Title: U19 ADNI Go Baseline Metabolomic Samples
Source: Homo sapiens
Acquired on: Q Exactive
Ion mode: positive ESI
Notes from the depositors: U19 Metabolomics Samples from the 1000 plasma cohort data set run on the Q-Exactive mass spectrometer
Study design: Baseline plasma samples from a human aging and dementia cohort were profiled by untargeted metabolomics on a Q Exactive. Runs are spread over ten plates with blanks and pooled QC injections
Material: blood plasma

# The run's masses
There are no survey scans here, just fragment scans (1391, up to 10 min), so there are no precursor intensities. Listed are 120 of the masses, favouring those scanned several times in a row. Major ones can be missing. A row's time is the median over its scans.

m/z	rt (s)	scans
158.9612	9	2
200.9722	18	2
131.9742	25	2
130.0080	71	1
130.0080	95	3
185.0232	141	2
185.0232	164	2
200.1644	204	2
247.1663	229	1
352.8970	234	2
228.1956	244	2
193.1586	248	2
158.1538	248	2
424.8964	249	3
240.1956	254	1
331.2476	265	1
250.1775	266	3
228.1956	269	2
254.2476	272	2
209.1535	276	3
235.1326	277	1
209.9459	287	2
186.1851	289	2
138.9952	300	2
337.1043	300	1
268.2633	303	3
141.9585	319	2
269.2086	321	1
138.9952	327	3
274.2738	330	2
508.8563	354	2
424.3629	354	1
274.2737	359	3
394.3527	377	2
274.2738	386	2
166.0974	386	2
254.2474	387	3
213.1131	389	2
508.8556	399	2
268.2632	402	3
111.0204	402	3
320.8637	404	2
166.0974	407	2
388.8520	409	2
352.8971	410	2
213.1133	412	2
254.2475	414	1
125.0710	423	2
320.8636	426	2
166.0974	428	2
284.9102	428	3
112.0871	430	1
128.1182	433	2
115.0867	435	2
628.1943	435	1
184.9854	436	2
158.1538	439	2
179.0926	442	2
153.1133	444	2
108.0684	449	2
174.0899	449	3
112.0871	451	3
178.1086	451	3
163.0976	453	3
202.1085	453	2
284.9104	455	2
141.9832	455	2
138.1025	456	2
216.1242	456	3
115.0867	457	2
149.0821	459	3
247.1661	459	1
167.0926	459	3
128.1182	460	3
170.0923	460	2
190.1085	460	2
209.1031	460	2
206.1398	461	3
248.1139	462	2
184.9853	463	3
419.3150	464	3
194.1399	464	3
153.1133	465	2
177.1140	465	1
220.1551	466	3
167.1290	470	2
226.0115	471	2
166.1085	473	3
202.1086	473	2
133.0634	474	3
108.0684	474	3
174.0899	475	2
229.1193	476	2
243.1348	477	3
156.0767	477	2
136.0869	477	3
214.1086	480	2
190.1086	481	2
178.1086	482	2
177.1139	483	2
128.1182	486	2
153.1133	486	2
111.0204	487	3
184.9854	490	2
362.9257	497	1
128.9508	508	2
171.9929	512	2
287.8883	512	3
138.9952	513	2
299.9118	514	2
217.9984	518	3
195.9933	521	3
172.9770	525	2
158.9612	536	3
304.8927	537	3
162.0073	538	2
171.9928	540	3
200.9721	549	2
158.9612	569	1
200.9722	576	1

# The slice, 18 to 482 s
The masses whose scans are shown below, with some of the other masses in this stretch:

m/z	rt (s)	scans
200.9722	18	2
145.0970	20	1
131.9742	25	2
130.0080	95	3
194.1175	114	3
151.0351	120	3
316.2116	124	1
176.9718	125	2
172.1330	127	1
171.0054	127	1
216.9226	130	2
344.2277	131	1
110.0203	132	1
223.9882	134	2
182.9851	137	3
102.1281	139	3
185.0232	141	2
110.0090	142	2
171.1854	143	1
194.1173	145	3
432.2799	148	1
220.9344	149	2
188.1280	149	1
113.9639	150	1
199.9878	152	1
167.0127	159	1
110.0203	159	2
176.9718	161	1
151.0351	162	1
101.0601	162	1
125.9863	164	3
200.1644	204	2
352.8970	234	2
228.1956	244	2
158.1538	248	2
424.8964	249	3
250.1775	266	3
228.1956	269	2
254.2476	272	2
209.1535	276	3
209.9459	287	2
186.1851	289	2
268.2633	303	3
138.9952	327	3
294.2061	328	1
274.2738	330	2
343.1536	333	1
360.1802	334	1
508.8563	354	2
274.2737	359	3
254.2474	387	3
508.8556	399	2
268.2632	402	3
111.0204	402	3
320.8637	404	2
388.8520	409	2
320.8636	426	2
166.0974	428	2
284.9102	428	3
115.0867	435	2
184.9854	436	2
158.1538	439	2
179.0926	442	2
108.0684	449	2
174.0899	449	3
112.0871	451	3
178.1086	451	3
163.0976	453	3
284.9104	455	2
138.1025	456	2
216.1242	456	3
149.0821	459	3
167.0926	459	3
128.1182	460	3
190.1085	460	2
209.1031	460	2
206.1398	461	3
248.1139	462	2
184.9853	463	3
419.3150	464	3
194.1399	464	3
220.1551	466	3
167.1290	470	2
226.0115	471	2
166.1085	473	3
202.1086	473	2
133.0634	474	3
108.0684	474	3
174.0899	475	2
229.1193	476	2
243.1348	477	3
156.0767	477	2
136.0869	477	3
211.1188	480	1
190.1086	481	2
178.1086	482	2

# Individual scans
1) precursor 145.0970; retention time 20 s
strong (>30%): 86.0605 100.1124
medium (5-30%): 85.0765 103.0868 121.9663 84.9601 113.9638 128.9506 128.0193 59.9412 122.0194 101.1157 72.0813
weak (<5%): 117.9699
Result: Likely formula C6H12N2O2 ([M+H]+, ion C6H13N2O2+). Class: Carboxylic acids and derivatives.
Candidates for C6H12N2O2 [M+H]+, with the chance of each: N,N'-Diacetylethylenediamine, CC(=O)NCCNC(C)=O: 0.14 | 4-acetamidobutanamide, CC(=O)NCCCC(N)=O (in silico): 0.03 | something else: 0.83
Peak formulas, by exact mass: 72.0813 = C4H10N+ (loss of C2H3NO2) | 85.0765 = C4H9N2+ (loss of C2H4O2) | 86.0605 = C4H8NO+ (loss of C2H5NO) | 103.0868 = C4H11N2O+ (loss of C2H2O)

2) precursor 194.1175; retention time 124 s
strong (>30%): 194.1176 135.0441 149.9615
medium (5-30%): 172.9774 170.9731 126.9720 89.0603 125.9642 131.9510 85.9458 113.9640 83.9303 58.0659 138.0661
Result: Ion formula C11H16NO2+; adduct and structure open. This scan alone may not settle the call.

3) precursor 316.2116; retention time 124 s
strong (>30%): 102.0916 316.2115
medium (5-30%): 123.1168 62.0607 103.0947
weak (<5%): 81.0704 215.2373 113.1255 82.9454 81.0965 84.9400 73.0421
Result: Likely formula C16H29NO5 ([M+H]+, ion C16H30NO5+).
Candidates for C16H29NO5 [M+H]+, with the chance of each: COC(=O)CCC(=O)OCCN1C(C)(C)CC(O)CC1(C)C: 0.11 | CC1(C)CC(OC(=O)CCCC(=O)O)CC(C)(C)N1CCO (in silico): 0.03 | COC(=O)CCC(=O)OC1CC(C)(C)N(CCO)C(C)(C)C1 (in silico): 0.03 | something else: 0.83
Peak formulas, by exact mass: 62.0607 = C2H8NO+ | 81.0704 = C6H9+ | 102.0916 = C5H12NO+ | 123.1168 = C9H15+ | 316.2115 = precursor

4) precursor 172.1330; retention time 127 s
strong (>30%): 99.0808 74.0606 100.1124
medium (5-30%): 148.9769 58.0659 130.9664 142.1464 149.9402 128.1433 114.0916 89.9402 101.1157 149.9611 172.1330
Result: Likely formula C9H17NO2 ([M+H]+, ion C9H18NO2+).
Peak formulas, by exact mass: 58.0659 = C3H8N+ | 74.0606 = C3H8NO+ (loss of C6H10O) | 99.0808 = C6H11O+ (loss of C3H7NO) | 100.1124 = C6H14N+ (loss of C3H4O2) | 114.0916 = C6H12NO+ (loss of C3H6O) | 128.1433 = C8H18N+ (loss of CO2) | 172.1330 = precursor

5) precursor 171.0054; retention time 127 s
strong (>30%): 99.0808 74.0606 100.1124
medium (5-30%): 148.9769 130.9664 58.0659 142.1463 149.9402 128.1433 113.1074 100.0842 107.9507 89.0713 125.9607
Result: Reads as inorganic or metal-containing ion. This scan alone may not settle the call.

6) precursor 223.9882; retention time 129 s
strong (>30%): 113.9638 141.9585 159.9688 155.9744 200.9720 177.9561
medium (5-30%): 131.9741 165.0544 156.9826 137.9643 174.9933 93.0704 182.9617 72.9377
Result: Reads as inorganic or metal-containing ion.

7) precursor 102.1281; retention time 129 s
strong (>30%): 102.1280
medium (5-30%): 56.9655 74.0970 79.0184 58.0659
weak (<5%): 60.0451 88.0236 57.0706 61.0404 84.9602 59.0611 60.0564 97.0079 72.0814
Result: Best ion formula, uncertain: C6H16N+.

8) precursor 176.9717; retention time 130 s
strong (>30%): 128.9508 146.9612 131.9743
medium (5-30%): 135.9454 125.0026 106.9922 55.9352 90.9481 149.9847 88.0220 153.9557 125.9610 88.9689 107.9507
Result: Reads as inorganic or metal-containing ion.

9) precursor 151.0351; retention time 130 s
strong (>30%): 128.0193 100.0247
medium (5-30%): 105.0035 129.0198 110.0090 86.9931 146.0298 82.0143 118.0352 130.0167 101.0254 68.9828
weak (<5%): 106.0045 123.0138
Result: Likely magnesium adduct ion: MgC5H7N2O2+.

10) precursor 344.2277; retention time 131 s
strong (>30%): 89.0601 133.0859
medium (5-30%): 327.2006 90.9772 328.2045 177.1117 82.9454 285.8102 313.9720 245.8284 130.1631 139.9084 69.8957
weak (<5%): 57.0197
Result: [M+NH4]+ of C14H30O8; best candidate, uncertain: heptaethylene glycol, OCCOCCOCCOCCOCCOCCOCCO. Class: Organooxygen compounds. This scan alone may not settle the call.
Candidates for C14H30O8 [M+NH4]+, with the chance of each: heptaethylene glycol, OCCOCCOCCOCCOCCOCCOCCO: 0.62 | something else: 0.38
Peak formulas, by exact mass: 89.0601 = C4H9O2+ | 133.0859 = C6H13O3+ | 177.1117 = C8H17O4+ | 327.2006 = C14H31O8+ (loss of NH3)

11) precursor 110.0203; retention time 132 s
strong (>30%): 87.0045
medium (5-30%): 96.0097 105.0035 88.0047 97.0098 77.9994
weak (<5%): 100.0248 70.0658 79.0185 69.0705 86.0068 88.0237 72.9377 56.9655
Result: Reads as inorganic or metal-containing ion.

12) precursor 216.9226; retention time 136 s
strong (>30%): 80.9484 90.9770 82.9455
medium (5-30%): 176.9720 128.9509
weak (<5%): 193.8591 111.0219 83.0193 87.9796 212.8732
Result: Likely salt cluster ion: C2O2ClF3Na3+.

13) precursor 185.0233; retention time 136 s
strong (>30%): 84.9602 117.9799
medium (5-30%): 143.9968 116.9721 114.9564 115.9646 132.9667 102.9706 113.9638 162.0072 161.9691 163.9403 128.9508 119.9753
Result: Reads as inorganic or metal-containing ion.

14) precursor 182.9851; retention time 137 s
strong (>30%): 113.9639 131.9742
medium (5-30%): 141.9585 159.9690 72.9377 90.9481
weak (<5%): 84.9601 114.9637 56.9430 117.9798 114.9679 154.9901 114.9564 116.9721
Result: Reads as inorganic or metal-containing ion.

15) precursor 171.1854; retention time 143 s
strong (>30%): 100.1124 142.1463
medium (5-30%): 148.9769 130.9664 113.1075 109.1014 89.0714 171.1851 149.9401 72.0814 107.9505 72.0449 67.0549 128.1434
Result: Likely formula C10H22N2 ([M+H]+, ion C10H23N2+).
Candidates for C10H22N2 [M+H]+, with the chance of each: N,N,N',N'-tetraethylethene-1,2-diamine, CCN(C=CN(CC)CC)CC: 0.17 | something else: 0.83
Peak formulas, by exact mass: 67.0549 = C5H7+ | 72.0814 = C4H10N+ (loss of C6H13N) | 100.1124 = C6H14N+ (loss of C4H9N) | 113.1075 = C6H13N2+ (loss of C4H10) | 128.1434 = C8H18N+ (loss of C2H5N) | 171.1851 = precursor

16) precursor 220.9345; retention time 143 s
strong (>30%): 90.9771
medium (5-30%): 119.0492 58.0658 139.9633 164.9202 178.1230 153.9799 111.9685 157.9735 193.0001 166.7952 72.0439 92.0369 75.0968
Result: Reads as inorganic or metal-containing ion.

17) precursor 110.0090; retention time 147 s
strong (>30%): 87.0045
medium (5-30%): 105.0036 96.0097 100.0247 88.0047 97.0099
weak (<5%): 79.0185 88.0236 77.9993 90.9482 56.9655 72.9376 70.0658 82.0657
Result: Likely magnesium adduct ion: MgC3H4NO2+.

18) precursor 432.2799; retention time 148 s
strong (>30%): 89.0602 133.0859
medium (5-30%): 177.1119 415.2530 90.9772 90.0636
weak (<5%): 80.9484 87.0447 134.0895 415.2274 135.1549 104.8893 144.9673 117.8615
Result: [M+NH4]+ of C18H38O10, probably Nonaethylene glycol, OCCOCCOCCOCCOCCOCCOCCOCCOCCO. Class: Organooxygen compounds.
Candidates for C18H38O10 [M+NH4]+, with the chance of each: Nonaethylene glycol, OCCOCCOCCOCCOCCOCCOCCOCCOCCO: 0.86 | something else: 0.14
Peak formulas, by exact mass: 87.0447 = C4H7O2+ | 89.0602 = C4H9O2+ (piece *CCOCCO) | 133.0859 = C6H13O3+ (piece *CCOCCOCCO) | 177.1119 = C8H17O4+ (piece *CCOCCOCCOCCO) | 415.2530 = C18H39O10+ (loss of NH3)

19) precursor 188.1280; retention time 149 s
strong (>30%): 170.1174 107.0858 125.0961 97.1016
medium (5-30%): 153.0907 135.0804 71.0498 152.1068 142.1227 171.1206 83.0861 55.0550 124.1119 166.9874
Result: [M+H]+ of C9H17NO3; best candidate, uncertain: 9-amino-9-oxononanoic acid, NC(=O)CCCCCCCC(=O)O. Class: Fatty Acyls.
Candidates for C9H17NO3 [M+H]+, with the chance of each: 9-amino-9-oxononanoic acid, NC(=O)CCCCCCCC(=O)O: 0.50 | 8-amino-7-oxononanoic acid, CC(N)C(=O)CCCCCC(=O)O: 0.07 | 8-amino-2-methyl-8-oxooctanoic acid, CC(CCCCCC(N)=O)C(=O)O: 0.05 | something else: 0.38
Peak formulas, by exact mass: 55.0550 = C4H7+ | 71.0498 = C4H7O+ | 83.0861 = C6H11+ | 97.1016 = C7H13+ (loss of C2H5NO3) | 107.0858 = C8H11+ | 124.1119 = C8H14N+ (loss of CH2O2 + H2O) | 125.0961 = C8H13O+ (loss of CH5NO2) | 135.0804 = C9H11O+ (loss of 2 H2O + NH3) | 142.1227 = C8H16NO+ (loss of CH2O2) | 152.1068 = C9H14NO+ (loss of 2 H2O) | 153.0907 = C9H13O2+ (loss of H2O + NH3) | 170.1174 = C9H16NO2+ (loss of H2O)

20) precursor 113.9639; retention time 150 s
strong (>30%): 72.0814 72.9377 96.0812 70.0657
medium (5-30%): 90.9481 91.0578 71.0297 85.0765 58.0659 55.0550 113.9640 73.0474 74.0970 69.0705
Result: Likely iron adduct ion: FeC2H4NO+. This scan alone may not settle the call.

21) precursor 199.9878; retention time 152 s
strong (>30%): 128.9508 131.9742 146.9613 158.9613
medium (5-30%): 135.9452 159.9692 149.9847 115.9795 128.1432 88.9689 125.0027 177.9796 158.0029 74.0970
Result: Reads as inorganic or metal-containing ion.

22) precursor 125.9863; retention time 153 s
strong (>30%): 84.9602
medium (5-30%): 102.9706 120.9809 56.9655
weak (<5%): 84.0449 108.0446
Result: Likely calcium adduct ion: CaC3H4NO2+.

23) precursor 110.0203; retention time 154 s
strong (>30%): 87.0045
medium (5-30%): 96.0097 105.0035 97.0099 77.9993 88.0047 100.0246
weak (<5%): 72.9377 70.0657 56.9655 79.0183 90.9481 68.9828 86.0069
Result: Reads as inorganic or metal-containing ion.

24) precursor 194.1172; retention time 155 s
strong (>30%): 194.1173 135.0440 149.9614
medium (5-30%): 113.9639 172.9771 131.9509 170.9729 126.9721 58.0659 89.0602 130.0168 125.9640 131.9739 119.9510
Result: Ion formula C11H16NO2+; adduct and structure open. This scan alone may not settle the call.

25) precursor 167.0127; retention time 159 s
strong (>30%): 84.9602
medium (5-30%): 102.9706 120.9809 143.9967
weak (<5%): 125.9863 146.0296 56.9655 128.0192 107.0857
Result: Likely calcium adduct ion: CaC5H7N2O2+.

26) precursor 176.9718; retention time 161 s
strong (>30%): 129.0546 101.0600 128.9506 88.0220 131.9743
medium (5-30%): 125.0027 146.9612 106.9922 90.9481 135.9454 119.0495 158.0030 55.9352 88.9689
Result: Likely iron adduct ion: FeC3H7NO4+.

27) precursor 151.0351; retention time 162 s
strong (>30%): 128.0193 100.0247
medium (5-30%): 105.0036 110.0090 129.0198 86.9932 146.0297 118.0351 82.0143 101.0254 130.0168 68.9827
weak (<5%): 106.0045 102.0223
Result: Likely magnesium adduct ion: MgC5H7N2O2+.

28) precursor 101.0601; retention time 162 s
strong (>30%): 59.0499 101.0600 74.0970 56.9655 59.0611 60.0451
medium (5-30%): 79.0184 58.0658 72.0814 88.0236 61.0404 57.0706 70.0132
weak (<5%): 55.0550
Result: Ion formula C5H9O2+; adduct and structure open. May be an in-source fragment. Much of the strong signal is not assigned to this ion.

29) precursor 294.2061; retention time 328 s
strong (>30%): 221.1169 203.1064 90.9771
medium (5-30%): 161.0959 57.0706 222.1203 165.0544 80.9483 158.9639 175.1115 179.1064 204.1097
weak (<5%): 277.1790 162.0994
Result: Ion formula C17H28NO3+; adduct and structure open.
Peak formulas, by exact mass: 57.0706 = C4H9+ | 161.0959 = C11H13O+ | 165.0544 = C9H9O3+ | 175.1115 = C12H15O+ | 179.1064 = C11H15O2+ | 221.1169 = C13H17O3+ (loss of C4H11N)

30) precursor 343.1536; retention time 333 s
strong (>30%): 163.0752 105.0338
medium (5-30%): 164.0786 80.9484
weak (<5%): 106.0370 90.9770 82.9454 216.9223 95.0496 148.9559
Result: Ion formula C20H23O5+; adduct and structure open. Class: Benzene and substituted derivatives. May be an in-source fragment.
Peak formulas, by exact mass: 105.0338 = C7H5O+ | 163.0752 = C10H11O2+

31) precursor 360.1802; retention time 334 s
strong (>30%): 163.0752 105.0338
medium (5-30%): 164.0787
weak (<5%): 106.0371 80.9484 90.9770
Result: [M+NH4]+ of C20H22O5; best candidate, uncertain: Di(propylene glycol) dibenzoate, CC(COCC(C)OC(=O)c1ccccc1)OC(=O)c1ccccc1. Class: Benzene and substituted derivatives.
Candidates for C20H22O5 [M+NH4]+, with the chance of each: Di(propylene glycol) dibenzoate, CC(COCC(C)OC(=O)c1ccccc1)OC(=O)c1ccccc1: 0.63 | 2-(2-benzoyloxypropoxy)propyl benzoate, CC(COC(=O)c1ccccc1)OCC(C)OC(=O)c1ccccc1: 0.14 | 2-(1-benzoyloxypropan-2-yloxy)propyl benzoate, CC(COC(=O)c1ccccc1)OC(C)COC(=O)c1ccccc1: 0.06 | 3-(3-benzoyloxypropoxy)propyl benzoate, O=C(OCCCOCCCOC(=O)c1ccccc1)c1ccccc1: 0.04 | something else: 0.13
Peak formulas, by exact mass: 105.0338 = C7H5O+ | 163.0752 = C10H11O2+

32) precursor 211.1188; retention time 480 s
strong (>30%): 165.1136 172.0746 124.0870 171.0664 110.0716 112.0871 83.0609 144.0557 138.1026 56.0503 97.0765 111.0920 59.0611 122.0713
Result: Ion formula C9H15N4O2+; adduct and structure open. Another ion of the same compound would help confirm this.
Peak formulas, by exact mass: 56.0503 = C3H6N+ | 59.0611 = C2H7N2+ | 83.0609 = C4H7N2+ | 97.0765 = C5H9N2+ | 110.0716 = C5H8N3+ | 111.0920 = C6H11N2+ | 112.0871 = C5H10N3+ (loss of C4H5NO2) | 122.0713 = C6H8N3+ (loss of C3H7NO2) | 124.0870 = C6H10N3+ (loss of C3H5NO2) | 138.1026 = C7H12N3+ (loss of C2H3NO2) | 144.0557 = C8H6N3+ | 165.1136 = C8H13N4+ (loss of CH2O2)

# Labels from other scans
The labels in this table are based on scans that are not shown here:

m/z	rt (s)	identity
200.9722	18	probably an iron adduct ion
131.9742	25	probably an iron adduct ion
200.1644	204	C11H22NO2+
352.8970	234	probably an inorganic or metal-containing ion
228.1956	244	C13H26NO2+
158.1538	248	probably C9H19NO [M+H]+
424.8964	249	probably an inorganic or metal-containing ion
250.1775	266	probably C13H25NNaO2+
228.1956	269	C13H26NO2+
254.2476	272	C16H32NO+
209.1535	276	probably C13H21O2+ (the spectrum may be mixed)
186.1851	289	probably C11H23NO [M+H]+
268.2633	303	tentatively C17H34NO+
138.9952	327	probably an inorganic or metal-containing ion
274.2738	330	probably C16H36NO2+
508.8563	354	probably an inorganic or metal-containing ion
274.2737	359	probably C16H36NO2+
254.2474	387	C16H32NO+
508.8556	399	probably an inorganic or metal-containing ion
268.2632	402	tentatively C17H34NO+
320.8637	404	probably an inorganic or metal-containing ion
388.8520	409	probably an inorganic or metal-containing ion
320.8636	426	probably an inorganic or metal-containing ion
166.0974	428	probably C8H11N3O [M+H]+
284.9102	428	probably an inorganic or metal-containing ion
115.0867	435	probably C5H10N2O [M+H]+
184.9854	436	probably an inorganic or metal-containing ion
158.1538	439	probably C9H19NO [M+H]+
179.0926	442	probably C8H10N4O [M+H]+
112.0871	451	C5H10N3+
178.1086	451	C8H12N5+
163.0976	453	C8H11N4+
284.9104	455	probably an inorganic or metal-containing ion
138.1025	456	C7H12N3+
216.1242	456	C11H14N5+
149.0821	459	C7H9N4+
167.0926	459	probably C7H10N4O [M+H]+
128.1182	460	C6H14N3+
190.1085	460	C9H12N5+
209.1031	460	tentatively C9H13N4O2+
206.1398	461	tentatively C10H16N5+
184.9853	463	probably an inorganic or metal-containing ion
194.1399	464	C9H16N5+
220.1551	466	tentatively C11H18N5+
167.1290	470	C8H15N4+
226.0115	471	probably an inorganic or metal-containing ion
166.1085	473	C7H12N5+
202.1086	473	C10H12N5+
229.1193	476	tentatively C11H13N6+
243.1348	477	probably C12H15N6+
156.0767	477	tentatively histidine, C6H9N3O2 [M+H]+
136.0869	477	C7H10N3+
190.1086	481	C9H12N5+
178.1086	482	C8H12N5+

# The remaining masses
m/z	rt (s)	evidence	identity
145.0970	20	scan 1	probably C6H12N2O2 [M+H]+
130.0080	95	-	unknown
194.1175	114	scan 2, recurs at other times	probably C11H16NO2+ (perhaps background, or a peak's tail)
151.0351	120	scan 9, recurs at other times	probably a magnesium adduct ion (perhaps background, or a peak's tail)
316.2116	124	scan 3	probably C16H29NO5 [M+H]+
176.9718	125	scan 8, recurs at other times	probably an inorganic or metal-containing ion (perhaps background, or a peak's tail)
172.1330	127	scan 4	probably C9H17NO2 [M+H]+
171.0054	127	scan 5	probably an inorganic or metal-containing ion
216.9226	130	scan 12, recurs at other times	probably a salt cluster ion (perhaps background, or a peak's tail)
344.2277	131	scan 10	tentatively heptaethylene glycol, C14H30O8 [M+NH4]+, usually a lab contaminant
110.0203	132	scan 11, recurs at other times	probably an inorganic or metal-containing ion (perhaps background, or a peak's tail)
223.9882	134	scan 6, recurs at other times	probably an inorganic or metal-containing ion (perhaps background, or a peak's tail)
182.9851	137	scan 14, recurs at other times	probably an inorganic or metal-containing ion (perhaps background, or a peak's tail)
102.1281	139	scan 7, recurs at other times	tentatively C6H16N+ (perhaps background, or a peak's tail)
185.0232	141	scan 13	probably an inorganic or metal-containing ion
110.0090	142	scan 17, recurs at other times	probably a magnesium adduct ion (perhaps background, or a peak's tail)
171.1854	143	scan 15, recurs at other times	probably C10H22N2 [M+H]+ (perhaps background, or a peak's tail)
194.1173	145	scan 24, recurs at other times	probably C11H16NO2+ (perhaps background, or a peak's tail)
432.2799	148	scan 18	likely Nonaethylene glycol, C18H38O10 [M+NH4]+, usually a lab contaminant
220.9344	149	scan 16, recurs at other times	probably an inorganic or metal-containing ion (perhaps background, or a peak's tail)
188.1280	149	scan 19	tentatively 9-amino-9-oxononanoic acid, C9H17NO3 [M+H]+
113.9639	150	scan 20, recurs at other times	probably an iron adduct ion (perhaps background, or a peak's tail)
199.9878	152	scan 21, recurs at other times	probably an inorganic or metal-containing ion (perhaps background, or a peak's tail)
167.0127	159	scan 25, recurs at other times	probably a calcium adduct ion (perhaps background, or a peak's tail)
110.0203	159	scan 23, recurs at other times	probably an inorganic or metal-containing ion (perhaps background, or a peak's tail)
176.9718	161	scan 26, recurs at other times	probably an iron adduct ion (perhaps background, or a peak's tail)
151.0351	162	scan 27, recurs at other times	probably a magnesium adduct ion (perhaps background, or a peak's tail)
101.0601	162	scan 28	probably C5H9O2+ (the spectrum may be mixed)
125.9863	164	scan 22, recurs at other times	probably a calcium adduct ion (perhaps background, or a peak's tail)
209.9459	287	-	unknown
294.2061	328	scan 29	C17H28NO3+
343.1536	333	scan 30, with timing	probably [M+H]+ of the molecule that gives 360.1802 (tentatively Di(propylene glycol) dibenzoate), usually a lab contaminant
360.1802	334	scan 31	tentatively Di(propylene glycol) dibenzoate, C20H22O5 [M+NH4]+, usually a lab contaminant
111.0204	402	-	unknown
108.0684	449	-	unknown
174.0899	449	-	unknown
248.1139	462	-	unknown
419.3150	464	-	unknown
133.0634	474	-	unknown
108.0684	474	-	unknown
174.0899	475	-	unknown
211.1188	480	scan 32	probably C9H15N4O2+

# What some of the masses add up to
- At 334 s, 2 masses probably come from one molecule, tentatively Di(propylene glycol) dibenzoate (C20H22O5), usually a lab contaminant: 360.1802 [M+NH4]+ and 343.1536 [M+H]+.